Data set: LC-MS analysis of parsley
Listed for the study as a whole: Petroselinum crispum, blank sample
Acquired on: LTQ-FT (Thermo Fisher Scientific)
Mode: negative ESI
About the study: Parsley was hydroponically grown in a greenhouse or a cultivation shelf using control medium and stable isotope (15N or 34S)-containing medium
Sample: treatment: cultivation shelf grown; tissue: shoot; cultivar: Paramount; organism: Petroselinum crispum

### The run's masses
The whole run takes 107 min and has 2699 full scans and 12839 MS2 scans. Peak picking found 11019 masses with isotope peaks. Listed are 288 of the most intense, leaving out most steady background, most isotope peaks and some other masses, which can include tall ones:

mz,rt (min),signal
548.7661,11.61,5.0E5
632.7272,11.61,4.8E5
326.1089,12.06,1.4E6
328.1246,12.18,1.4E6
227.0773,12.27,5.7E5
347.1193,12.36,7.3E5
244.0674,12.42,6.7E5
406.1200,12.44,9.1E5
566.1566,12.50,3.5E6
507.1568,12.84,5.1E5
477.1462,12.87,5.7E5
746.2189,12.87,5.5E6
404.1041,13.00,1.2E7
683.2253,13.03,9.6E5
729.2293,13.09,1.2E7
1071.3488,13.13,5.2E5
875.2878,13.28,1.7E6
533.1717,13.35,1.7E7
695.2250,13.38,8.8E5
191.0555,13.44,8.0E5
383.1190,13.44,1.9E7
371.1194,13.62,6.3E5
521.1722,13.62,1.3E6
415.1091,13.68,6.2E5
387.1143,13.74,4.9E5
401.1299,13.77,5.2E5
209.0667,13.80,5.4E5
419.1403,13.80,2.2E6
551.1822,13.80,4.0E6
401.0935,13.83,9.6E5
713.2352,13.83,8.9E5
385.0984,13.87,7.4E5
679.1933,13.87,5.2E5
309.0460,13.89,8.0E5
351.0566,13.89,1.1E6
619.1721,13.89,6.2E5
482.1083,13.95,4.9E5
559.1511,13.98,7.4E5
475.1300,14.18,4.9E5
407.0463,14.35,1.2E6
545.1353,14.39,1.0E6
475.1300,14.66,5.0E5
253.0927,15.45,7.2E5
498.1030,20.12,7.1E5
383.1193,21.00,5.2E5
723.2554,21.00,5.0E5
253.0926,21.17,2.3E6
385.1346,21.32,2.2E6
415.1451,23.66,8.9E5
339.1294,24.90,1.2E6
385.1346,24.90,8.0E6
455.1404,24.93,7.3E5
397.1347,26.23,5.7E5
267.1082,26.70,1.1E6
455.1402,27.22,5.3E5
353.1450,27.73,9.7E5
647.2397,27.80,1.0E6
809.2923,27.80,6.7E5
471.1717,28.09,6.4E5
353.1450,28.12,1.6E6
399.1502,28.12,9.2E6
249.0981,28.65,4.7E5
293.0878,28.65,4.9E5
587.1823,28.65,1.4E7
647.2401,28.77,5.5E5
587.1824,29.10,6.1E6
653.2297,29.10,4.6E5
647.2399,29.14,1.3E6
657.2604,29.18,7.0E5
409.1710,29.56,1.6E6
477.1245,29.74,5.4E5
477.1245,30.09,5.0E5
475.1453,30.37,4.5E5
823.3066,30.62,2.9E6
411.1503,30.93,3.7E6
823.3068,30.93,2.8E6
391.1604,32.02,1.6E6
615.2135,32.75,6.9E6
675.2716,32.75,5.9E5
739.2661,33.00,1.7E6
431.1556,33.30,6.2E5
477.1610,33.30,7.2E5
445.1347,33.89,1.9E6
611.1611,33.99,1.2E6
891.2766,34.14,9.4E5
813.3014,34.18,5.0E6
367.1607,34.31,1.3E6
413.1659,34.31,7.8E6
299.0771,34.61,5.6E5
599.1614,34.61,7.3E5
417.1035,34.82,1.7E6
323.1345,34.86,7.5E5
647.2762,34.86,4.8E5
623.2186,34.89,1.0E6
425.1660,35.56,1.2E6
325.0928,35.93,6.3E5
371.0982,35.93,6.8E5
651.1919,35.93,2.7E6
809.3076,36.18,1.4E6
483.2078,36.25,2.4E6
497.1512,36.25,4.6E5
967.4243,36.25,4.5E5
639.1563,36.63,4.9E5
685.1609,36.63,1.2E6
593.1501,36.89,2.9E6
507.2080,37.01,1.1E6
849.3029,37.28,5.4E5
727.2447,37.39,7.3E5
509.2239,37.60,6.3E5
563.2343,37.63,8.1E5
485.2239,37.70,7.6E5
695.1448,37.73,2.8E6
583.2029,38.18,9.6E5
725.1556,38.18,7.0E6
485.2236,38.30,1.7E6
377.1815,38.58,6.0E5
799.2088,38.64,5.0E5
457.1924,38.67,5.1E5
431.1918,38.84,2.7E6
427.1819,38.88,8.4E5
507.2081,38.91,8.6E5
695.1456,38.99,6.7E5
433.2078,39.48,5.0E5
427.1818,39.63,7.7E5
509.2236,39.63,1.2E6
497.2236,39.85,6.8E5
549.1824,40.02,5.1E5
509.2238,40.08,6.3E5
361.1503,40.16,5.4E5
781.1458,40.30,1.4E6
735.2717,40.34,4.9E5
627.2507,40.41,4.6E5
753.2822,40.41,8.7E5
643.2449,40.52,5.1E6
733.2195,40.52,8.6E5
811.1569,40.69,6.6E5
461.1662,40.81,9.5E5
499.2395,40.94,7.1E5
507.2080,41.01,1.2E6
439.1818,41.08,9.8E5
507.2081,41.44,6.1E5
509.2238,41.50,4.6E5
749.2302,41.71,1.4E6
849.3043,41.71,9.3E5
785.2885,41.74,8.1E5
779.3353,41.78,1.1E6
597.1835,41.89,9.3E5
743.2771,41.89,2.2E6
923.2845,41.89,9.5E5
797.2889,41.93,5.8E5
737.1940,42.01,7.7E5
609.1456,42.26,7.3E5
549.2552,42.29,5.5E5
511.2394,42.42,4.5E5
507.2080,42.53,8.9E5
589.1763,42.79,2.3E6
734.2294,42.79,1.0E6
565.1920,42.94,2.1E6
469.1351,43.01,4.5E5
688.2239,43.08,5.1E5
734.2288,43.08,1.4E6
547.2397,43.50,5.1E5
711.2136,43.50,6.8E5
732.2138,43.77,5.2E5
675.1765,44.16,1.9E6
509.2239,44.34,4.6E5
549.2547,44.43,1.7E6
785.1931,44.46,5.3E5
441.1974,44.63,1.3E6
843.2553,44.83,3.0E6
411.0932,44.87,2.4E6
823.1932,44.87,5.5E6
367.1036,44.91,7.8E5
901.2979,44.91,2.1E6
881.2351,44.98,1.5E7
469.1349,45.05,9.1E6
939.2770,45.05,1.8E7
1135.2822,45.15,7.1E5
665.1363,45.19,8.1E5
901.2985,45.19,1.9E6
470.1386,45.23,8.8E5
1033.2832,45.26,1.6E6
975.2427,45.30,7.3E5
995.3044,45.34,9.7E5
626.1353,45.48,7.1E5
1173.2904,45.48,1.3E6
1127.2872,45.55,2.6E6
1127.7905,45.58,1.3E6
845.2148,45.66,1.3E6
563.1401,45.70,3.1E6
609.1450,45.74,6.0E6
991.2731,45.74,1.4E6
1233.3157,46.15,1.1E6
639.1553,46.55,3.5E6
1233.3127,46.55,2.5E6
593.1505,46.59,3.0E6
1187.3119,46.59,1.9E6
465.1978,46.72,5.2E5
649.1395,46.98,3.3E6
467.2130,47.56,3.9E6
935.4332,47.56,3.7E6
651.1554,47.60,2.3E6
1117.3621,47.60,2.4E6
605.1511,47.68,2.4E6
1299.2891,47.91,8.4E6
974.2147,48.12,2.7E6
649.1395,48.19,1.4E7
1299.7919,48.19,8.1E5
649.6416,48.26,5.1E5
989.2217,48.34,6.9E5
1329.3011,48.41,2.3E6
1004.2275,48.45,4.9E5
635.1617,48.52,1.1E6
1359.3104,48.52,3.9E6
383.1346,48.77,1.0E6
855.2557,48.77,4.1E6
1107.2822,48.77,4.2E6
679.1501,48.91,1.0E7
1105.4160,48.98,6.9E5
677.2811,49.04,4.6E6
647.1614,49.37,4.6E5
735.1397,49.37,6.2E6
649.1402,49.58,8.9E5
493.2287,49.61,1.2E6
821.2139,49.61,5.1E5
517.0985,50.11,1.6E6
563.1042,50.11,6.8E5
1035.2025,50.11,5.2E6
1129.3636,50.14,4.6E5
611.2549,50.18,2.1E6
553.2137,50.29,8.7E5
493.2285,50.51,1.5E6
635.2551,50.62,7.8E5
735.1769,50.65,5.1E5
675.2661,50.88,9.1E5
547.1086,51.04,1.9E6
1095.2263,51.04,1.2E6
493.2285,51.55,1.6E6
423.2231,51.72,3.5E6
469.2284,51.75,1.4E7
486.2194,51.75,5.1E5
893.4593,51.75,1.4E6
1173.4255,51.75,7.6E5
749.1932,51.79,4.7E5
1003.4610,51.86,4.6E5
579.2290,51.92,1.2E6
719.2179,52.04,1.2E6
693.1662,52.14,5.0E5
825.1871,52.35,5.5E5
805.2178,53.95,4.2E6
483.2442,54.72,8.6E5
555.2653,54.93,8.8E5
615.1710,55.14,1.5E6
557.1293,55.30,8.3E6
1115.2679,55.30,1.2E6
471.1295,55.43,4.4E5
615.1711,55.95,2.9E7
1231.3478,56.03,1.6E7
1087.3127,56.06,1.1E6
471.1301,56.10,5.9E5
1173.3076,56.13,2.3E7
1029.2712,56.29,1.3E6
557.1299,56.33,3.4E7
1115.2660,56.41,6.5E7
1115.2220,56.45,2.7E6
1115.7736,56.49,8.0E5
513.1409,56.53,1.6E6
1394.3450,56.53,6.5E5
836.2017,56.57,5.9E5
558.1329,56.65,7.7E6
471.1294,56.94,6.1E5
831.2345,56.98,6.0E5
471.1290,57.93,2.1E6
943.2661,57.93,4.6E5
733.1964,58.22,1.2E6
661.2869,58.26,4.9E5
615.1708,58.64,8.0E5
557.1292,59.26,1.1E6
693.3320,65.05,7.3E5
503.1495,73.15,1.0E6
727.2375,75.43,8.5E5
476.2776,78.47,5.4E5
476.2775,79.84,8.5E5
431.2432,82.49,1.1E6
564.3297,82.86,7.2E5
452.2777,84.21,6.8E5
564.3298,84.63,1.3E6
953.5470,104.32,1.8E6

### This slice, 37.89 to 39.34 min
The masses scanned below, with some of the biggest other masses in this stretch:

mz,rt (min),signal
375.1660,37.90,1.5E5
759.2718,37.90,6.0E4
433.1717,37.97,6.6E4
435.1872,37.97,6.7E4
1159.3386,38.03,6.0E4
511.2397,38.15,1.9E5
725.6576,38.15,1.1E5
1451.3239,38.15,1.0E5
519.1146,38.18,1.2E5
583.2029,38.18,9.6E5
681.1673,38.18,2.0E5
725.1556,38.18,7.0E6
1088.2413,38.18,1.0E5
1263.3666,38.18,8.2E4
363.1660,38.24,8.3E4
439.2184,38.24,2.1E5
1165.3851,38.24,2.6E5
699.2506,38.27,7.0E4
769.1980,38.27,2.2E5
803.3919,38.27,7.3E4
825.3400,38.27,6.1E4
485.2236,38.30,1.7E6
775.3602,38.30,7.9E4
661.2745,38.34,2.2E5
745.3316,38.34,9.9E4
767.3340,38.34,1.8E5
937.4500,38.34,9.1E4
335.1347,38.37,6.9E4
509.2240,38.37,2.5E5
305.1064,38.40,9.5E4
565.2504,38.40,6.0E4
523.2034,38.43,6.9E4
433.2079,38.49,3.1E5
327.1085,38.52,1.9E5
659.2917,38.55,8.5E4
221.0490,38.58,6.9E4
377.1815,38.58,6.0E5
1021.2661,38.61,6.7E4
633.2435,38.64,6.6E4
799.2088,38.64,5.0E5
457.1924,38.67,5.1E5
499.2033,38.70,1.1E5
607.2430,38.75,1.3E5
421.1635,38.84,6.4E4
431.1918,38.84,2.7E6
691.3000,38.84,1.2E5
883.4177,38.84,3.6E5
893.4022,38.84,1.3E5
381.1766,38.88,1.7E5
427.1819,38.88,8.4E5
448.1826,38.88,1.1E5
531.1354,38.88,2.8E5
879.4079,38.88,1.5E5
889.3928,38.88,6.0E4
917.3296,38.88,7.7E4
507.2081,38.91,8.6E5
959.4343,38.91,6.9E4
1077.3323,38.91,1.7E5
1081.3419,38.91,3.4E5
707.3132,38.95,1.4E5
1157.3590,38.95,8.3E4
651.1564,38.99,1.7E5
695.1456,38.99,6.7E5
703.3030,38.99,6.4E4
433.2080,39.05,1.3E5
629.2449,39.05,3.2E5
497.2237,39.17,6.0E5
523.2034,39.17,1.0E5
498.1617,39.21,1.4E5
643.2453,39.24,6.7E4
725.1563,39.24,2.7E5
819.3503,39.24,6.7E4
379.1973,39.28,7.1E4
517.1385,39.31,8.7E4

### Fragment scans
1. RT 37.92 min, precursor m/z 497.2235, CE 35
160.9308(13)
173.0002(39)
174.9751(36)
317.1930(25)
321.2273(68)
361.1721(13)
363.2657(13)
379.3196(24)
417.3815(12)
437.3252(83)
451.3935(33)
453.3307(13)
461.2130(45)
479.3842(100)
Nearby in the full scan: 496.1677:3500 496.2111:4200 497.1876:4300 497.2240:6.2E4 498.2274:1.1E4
Best ion formula, uncertain: C21H37O13-. A better scan would help confirm this. Much of the strong signal is not assigned to this ion.

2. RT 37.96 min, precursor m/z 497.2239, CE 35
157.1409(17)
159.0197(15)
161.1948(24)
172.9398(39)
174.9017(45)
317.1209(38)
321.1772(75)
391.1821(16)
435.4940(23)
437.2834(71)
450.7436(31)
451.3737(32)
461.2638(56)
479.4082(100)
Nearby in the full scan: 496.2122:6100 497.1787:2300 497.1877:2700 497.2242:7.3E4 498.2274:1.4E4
Best ion formula, uncertain: C21H37O13-. A better scan would help confirm this. Much of the strong signal is not assigned to this ion.

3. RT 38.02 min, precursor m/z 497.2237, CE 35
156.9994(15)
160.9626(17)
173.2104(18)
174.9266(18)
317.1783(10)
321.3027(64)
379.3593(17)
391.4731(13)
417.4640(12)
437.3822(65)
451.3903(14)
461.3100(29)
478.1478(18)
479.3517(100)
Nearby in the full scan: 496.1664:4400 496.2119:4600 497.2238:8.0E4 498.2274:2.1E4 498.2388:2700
Best ion formula, uncertain: C21H37O13-. A better scan would help confirm this. Much of the strong signal is not assigned to this ion.

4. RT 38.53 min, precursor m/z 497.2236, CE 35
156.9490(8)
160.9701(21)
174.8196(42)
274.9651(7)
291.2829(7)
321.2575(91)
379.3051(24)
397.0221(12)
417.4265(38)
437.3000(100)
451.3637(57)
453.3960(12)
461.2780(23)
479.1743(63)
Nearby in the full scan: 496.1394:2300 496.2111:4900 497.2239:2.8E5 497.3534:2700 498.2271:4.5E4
Best ion formula, uncertain: C21H37O13-. A better scan would help confirm this. Much of the strong signal is not assigned to this ion.

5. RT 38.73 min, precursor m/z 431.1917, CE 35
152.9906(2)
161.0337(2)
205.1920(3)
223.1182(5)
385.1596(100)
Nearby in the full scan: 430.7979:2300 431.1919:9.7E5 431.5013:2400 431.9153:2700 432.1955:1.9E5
Best ion formula, uncertain: C20H31O10-. A better scan would help confirm this. Much of the strong signal is not assigned to this ion.

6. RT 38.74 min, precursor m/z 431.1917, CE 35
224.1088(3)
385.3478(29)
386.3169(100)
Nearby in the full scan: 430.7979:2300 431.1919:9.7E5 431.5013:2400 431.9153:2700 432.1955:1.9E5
Composition C20H31O10-; not identified further. A better scan would help confirm this. Much of the strong signal is not assigned to this ion.

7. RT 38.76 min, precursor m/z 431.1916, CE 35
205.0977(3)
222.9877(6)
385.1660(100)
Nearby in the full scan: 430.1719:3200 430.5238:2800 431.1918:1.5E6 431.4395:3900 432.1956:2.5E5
Composition C20H31O10-; not identified further. A better scan would help confirm this. Much of the strong signal is not assigned to this ion.

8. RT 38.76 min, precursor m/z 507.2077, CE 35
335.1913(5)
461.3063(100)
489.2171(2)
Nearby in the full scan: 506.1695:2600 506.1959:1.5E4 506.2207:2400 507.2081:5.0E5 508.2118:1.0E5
Composition C22H35O13-; not identified further. A better scan would help confirm this. Much of the strong signal is not assigned to this ion.

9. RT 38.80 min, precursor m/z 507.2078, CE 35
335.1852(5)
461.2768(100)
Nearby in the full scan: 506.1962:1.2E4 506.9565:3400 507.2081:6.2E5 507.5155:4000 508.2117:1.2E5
Best ion formula, uncertain: C22H35O13-. A better scan would help confirm this. Much of the strong signal is not assigned to this ion.

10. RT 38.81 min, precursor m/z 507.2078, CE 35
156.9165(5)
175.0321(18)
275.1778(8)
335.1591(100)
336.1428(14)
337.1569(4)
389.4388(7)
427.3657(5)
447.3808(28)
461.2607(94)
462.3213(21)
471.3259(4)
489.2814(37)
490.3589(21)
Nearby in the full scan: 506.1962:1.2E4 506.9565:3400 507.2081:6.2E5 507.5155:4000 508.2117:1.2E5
Best ion formula, uncertain: C22H35O13-. A better scan would help confirm this. Much of the strong signal is not assigned to this ion.

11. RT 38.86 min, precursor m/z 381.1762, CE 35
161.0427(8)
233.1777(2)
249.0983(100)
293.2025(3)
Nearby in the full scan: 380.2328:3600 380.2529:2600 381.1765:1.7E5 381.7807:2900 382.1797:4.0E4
Best ion formula, uncertain: C16H29O10-.
Peaks: 249.0983 C10H17O7-

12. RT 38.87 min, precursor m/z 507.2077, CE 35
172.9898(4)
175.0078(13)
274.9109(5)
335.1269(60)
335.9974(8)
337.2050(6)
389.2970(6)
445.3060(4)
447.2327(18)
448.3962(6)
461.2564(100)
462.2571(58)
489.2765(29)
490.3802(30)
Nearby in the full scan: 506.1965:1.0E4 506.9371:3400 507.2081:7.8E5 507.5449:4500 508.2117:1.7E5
Composition C22H35O13-; not identified further. A better scan would help confirm this. Much of the strong signal is not assigned to this ion.

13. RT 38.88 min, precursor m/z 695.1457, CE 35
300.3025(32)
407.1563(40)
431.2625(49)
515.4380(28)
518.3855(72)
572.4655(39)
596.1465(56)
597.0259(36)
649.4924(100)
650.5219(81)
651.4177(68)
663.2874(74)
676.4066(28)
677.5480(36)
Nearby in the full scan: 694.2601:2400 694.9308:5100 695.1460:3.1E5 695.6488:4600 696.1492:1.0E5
Best ion formula, uncertain: C30H31O19-. A better scan would help confirm this. Much of the strong signal is not assigned to this ion.

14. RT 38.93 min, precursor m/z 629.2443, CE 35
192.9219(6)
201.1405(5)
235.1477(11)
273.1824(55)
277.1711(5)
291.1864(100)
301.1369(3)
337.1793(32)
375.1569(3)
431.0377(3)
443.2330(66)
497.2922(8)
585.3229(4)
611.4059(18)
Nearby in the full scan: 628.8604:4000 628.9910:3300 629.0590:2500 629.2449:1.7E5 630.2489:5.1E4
Best ion formula, uncertain: C29H41O15-. A better scan would help confirm this. Much of the strong signal is not assigned to this ion.

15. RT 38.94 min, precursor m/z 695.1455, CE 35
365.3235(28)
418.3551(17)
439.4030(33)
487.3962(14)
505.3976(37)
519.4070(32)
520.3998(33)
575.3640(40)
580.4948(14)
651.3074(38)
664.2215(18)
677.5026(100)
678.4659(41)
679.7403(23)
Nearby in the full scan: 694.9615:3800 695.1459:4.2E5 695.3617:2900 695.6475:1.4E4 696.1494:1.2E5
Best ion formula, uncertain: C30H31O19-. A better scan would help confirm this. Much of the strong signal is not assigned to this ion.

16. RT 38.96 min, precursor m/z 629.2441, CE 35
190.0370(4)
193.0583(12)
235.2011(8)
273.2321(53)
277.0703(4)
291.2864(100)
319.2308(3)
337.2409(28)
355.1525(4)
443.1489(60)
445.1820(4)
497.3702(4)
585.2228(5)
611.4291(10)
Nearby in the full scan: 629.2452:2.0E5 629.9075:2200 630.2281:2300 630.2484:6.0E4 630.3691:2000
Best ion formula, uncertain: C29H41O15-. A better scan would help confirm this. Much of the strong signal is not assigned to this ion.

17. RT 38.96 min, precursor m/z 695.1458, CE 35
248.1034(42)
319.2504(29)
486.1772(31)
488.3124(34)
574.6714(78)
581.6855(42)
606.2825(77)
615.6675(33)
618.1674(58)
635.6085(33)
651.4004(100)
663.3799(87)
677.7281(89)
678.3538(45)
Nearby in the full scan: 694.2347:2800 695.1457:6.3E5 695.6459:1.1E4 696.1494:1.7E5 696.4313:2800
Best ion formula, uncertain: C30H31O19-. A better scan would help confirm this. Much of the strong signal is not assigned to this ion.

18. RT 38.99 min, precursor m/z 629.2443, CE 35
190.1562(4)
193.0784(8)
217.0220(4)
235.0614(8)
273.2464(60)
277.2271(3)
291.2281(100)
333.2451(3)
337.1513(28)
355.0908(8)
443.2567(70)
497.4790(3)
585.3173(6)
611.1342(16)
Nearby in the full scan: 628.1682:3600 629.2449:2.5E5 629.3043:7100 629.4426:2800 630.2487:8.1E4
Best ion formula, uncertain: C29H41O15-. A better scan would help confirm this. Much of the strong signal is not assigned to this ion.

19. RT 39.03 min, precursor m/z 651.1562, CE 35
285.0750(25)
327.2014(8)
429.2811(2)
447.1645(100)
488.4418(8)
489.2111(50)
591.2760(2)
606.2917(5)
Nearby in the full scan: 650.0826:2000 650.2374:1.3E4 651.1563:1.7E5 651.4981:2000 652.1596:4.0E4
Likely formula C29H32O17 ([M-H]-, ion C29H31O17-). A better scan would help confirm this.
Peaks: 447.1645 C23H27O9-

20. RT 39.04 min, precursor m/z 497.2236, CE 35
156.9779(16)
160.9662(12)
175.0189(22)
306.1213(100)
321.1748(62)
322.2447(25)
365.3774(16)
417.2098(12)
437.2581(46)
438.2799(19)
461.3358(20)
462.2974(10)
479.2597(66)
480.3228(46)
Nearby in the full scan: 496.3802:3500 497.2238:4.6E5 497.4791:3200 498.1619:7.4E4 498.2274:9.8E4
Best ion formula, uncertain: C21H37O13-. A better scan would help confirm this. Much of the strong signal is not assigned to this ion.

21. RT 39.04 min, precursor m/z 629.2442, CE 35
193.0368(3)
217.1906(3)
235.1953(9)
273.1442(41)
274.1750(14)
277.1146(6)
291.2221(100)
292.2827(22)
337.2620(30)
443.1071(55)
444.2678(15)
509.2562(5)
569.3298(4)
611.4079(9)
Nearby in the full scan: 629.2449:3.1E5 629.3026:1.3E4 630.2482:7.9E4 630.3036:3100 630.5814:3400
Best ion formula, uncertain: C29H41O15-. A better scan would help confirm this. Much of the strong signal is not assigned to this ion.

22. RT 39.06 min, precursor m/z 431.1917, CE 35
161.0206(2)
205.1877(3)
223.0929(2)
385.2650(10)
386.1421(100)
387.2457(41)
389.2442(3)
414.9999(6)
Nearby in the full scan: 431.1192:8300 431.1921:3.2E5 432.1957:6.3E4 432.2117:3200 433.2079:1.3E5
Best ion formula, uncertain: C20H31O10-. A better scan would help confirm this. Much of the strong signal is not assigned to this ion.

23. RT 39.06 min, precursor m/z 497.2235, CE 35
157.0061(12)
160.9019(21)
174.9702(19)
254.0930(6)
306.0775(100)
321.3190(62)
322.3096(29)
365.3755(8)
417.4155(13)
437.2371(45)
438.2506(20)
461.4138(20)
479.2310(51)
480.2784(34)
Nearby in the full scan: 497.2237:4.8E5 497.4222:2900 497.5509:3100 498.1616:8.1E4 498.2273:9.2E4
Best ion formula, uncertain: C21H37O13-. A better scan would help confirm this. Much of the strong signal is not assigned to this ion.

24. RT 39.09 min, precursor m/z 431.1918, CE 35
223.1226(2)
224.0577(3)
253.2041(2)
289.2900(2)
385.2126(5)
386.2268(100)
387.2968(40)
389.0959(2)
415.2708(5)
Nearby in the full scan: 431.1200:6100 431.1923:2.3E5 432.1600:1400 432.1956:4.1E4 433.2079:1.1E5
Best ion formula, uncertain: C20H31O10-. A better scan would help confirm this. Much of the strong signal is not assigned to this ion.

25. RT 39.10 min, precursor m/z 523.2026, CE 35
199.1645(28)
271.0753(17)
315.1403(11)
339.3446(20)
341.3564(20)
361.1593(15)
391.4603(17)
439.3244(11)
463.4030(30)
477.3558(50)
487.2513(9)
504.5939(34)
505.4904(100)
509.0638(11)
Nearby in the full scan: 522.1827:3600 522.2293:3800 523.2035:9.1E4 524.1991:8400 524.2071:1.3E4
Best ion formula, uncertain: C22H35O14-. This ion alone may not settle the call. Much of the strong signal is not assigned to this ion.

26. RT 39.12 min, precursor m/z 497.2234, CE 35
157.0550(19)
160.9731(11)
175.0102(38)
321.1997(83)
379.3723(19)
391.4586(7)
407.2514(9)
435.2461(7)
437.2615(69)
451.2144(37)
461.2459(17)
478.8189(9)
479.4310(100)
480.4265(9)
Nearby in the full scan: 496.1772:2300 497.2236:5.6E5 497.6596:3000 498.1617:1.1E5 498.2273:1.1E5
Best ion formula, uncertain: C21H37O13-. Much of the strong signal is not assigned to this ion.

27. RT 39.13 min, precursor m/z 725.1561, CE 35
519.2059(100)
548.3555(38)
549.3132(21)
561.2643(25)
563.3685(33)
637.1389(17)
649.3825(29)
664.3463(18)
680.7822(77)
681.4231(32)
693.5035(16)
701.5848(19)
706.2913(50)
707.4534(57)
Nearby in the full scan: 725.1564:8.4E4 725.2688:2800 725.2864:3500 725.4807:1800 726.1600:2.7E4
Best ion formula, uncertain: C31H33O20-. Much of the strong signal is not assigned to this ion.

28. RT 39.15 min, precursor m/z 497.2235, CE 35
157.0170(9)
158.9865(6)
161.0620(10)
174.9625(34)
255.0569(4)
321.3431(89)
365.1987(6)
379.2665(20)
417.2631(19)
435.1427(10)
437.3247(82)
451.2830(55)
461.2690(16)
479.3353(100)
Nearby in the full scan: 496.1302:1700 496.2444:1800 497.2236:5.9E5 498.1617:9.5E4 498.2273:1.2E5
Best ion formula, uncertain: C21H37O13-. A better scan would help confirm this. Much of the strong signal is not assigned to this ion.

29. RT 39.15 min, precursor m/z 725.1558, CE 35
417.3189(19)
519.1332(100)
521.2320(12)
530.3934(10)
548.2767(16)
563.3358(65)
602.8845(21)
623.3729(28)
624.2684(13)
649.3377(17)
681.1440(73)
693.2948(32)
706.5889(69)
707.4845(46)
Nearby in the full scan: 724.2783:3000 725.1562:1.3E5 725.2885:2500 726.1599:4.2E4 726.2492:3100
Best ion formula, uncertain: C31H33O20-. Much of the strong signal is not assigned to this ion.

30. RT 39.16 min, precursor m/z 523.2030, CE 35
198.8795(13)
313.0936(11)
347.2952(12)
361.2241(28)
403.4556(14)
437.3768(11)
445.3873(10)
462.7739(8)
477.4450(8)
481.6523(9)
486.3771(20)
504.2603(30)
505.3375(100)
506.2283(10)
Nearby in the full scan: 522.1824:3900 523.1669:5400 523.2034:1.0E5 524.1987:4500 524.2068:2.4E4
Best ion formula, uncertain: C22H35O14-. This ion alone may not settle the call. Much of the strong signal is not assigned to this ion.

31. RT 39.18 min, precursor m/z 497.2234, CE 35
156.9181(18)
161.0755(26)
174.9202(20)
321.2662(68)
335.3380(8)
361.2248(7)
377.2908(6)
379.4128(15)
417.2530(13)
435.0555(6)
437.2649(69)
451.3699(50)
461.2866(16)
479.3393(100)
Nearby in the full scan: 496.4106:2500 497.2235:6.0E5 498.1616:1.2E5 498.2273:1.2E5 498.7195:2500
Best ion formula, uncertain: C21H37O13-. A better scan would help confirm this. Much of the strong signal is not assigned to this ion.

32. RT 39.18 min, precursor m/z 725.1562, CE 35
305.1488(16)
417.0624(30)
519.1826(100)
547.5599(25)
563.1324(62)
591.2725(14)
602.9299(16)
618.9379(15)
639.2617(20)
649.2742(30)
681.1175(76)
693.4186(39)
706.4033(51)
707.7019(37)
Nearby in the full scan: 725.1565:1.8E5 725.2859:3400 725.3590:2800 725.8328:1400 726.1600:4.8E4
Best ion formula, uncertain: C31H33O20-. A better scan would help confirm this. Much of the strong signal is not assigned to this ion.

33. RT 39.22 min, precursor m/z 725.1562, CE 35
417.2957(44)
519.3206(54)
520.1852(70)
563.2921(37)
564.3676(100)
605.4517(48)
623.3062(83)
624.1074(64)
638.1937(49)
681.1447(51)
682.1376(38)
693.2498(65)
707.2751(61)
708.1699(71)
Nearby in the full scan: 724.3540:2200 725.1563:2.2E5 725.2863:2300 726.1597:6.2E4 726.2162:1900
Best ion formula, uncertain: C31H33O20-. A better scan would help confirm this. Much of the strong signal is not assigned to this ion.

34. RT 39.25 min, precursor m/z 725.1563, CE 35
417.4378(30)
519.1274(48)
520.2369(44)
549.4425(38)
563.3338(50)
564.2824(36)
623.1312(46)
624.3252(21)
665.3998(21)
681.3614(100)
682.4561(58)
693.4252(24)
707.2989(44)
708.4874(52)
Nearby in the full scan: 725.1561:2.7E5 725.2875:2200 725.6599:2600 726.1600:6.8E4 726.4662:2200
Best ion formula, uncertain: C31H33O20-. A better scan would help confirm this. Much of the strong signal is not assigned to this ion.

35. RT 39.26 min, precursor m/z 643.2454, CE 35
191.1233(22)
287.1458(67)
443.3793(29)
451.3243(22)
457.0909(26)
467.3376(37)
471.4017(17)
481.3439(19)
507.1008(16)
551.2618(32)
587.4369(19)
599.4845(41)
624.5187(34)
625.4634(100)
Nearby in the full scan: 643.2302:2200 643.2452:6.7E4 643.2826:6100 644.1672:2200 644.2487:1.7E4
Best ion formula, uncertain: C26H43O18-. Much of the strong signal is not assigned to this ion.

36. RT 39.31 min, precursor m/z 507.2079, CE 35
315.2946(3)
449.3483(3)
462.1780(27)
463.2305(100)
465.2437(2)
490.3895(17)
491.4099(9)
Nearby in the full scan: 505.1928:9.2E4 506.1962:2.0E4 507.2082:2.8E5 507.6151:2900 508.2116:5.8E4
Best ion formula, uncertain: C22H35O13-. A better scan would help confirm this. Much of the strong signal is not assigned to this ion.

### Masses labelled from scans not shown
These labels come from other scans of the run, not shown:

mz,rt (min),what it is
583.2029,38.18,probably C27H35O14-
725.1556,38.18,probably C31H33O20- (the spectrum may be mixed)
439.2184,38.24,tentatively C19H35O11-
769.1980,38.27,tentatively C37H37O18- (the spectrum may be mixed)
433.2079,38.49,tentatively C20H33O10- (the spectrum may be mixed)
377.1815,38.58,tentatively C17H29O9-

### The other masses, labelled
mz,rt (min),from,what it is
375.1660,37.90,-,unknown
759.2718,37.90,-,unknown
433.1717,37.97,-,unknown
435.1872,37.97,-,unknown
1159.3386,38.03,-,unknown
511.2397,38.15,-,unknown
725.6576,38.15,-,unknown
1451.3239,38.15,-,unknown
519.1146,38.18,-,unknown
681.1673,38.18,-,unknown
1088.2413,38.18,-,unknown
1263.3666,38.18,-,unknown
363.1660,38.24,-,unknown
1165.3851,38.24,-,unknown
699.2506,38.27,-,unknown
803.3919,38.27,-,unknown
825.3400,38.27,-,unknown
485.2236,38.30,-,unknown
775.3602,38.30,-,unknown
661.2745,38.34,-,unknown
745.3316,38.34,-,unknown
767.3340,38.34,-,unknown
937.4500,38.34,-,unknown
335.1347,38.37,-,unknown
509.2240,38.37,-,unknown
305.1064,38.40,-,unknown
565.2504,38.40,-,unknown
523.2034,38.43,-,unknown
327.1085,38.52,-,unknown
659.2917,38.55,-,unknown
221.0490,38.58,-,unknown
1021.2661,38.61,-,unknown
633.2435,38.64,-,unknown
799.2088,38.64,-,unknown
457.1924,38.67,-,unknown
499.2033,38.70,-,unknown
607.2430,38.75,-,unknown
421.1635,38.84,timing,probably [M+Cl]- of the molecule that gives 431.1918 (tentatively C19H30O8)
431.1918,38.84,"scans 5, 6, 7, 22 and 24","tentatively C20H31O10- (the spectrum may be mixed), which with 421.1635 and 448.1826 fits [M+HCOO]- of C19H30O8"
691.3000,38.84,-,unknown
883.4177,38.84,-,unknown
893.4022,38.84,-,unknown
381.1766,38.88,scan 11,tentatively C16H29O10-
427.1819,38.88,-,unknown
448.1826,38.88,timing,probably [M+NO3]- of the molecule that gives 431.1918 (tentatively C19H30O8)
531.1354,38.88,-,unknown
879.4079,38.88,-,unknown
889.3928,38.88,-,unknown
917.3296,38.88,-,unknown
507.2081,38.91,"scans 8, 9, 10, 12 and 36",probably C22H35O13- (the spectrum may be mixed)
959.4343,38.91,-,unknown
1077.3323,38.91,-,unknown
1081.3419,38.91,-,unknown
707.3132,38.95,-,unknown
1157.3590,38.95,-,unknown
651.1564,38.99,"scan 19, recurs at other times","probably C29H32O17 [M-H]- (perhaps background, or a peak's tail)"
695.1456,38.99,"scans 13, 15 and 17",tentatively C30H31O19- (the spectrum may be mixed)
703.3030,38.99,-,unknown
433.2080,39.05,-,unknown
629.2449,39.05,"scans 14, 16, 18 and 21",tentatively C29H41O15- (the spectrum may be mixed)
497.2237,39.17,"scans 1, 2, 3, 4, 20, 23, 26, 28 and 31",tentatively C21H37O13- (the spectrum may be mixed)
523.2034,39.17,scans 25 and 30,tentatively C22H35O14- (the spectrum may be mixed)
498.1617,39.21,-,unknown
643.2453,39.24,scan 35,tentatively C26H43O18- (the spectrum may be mixed)
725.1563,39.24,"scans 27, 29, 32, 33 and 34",tentatively C31H33O20- (the spectrum may be mixed)
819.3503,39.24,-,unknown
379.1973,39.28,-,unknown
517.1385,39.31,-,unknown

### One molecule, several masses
- At 38.84 min, 3 masses probably come from one molecule, C19H30O8: 431.1918 [M+HCOO]-, 421.1635 [M+Cl]- and 448.1826 [M+NO3]-.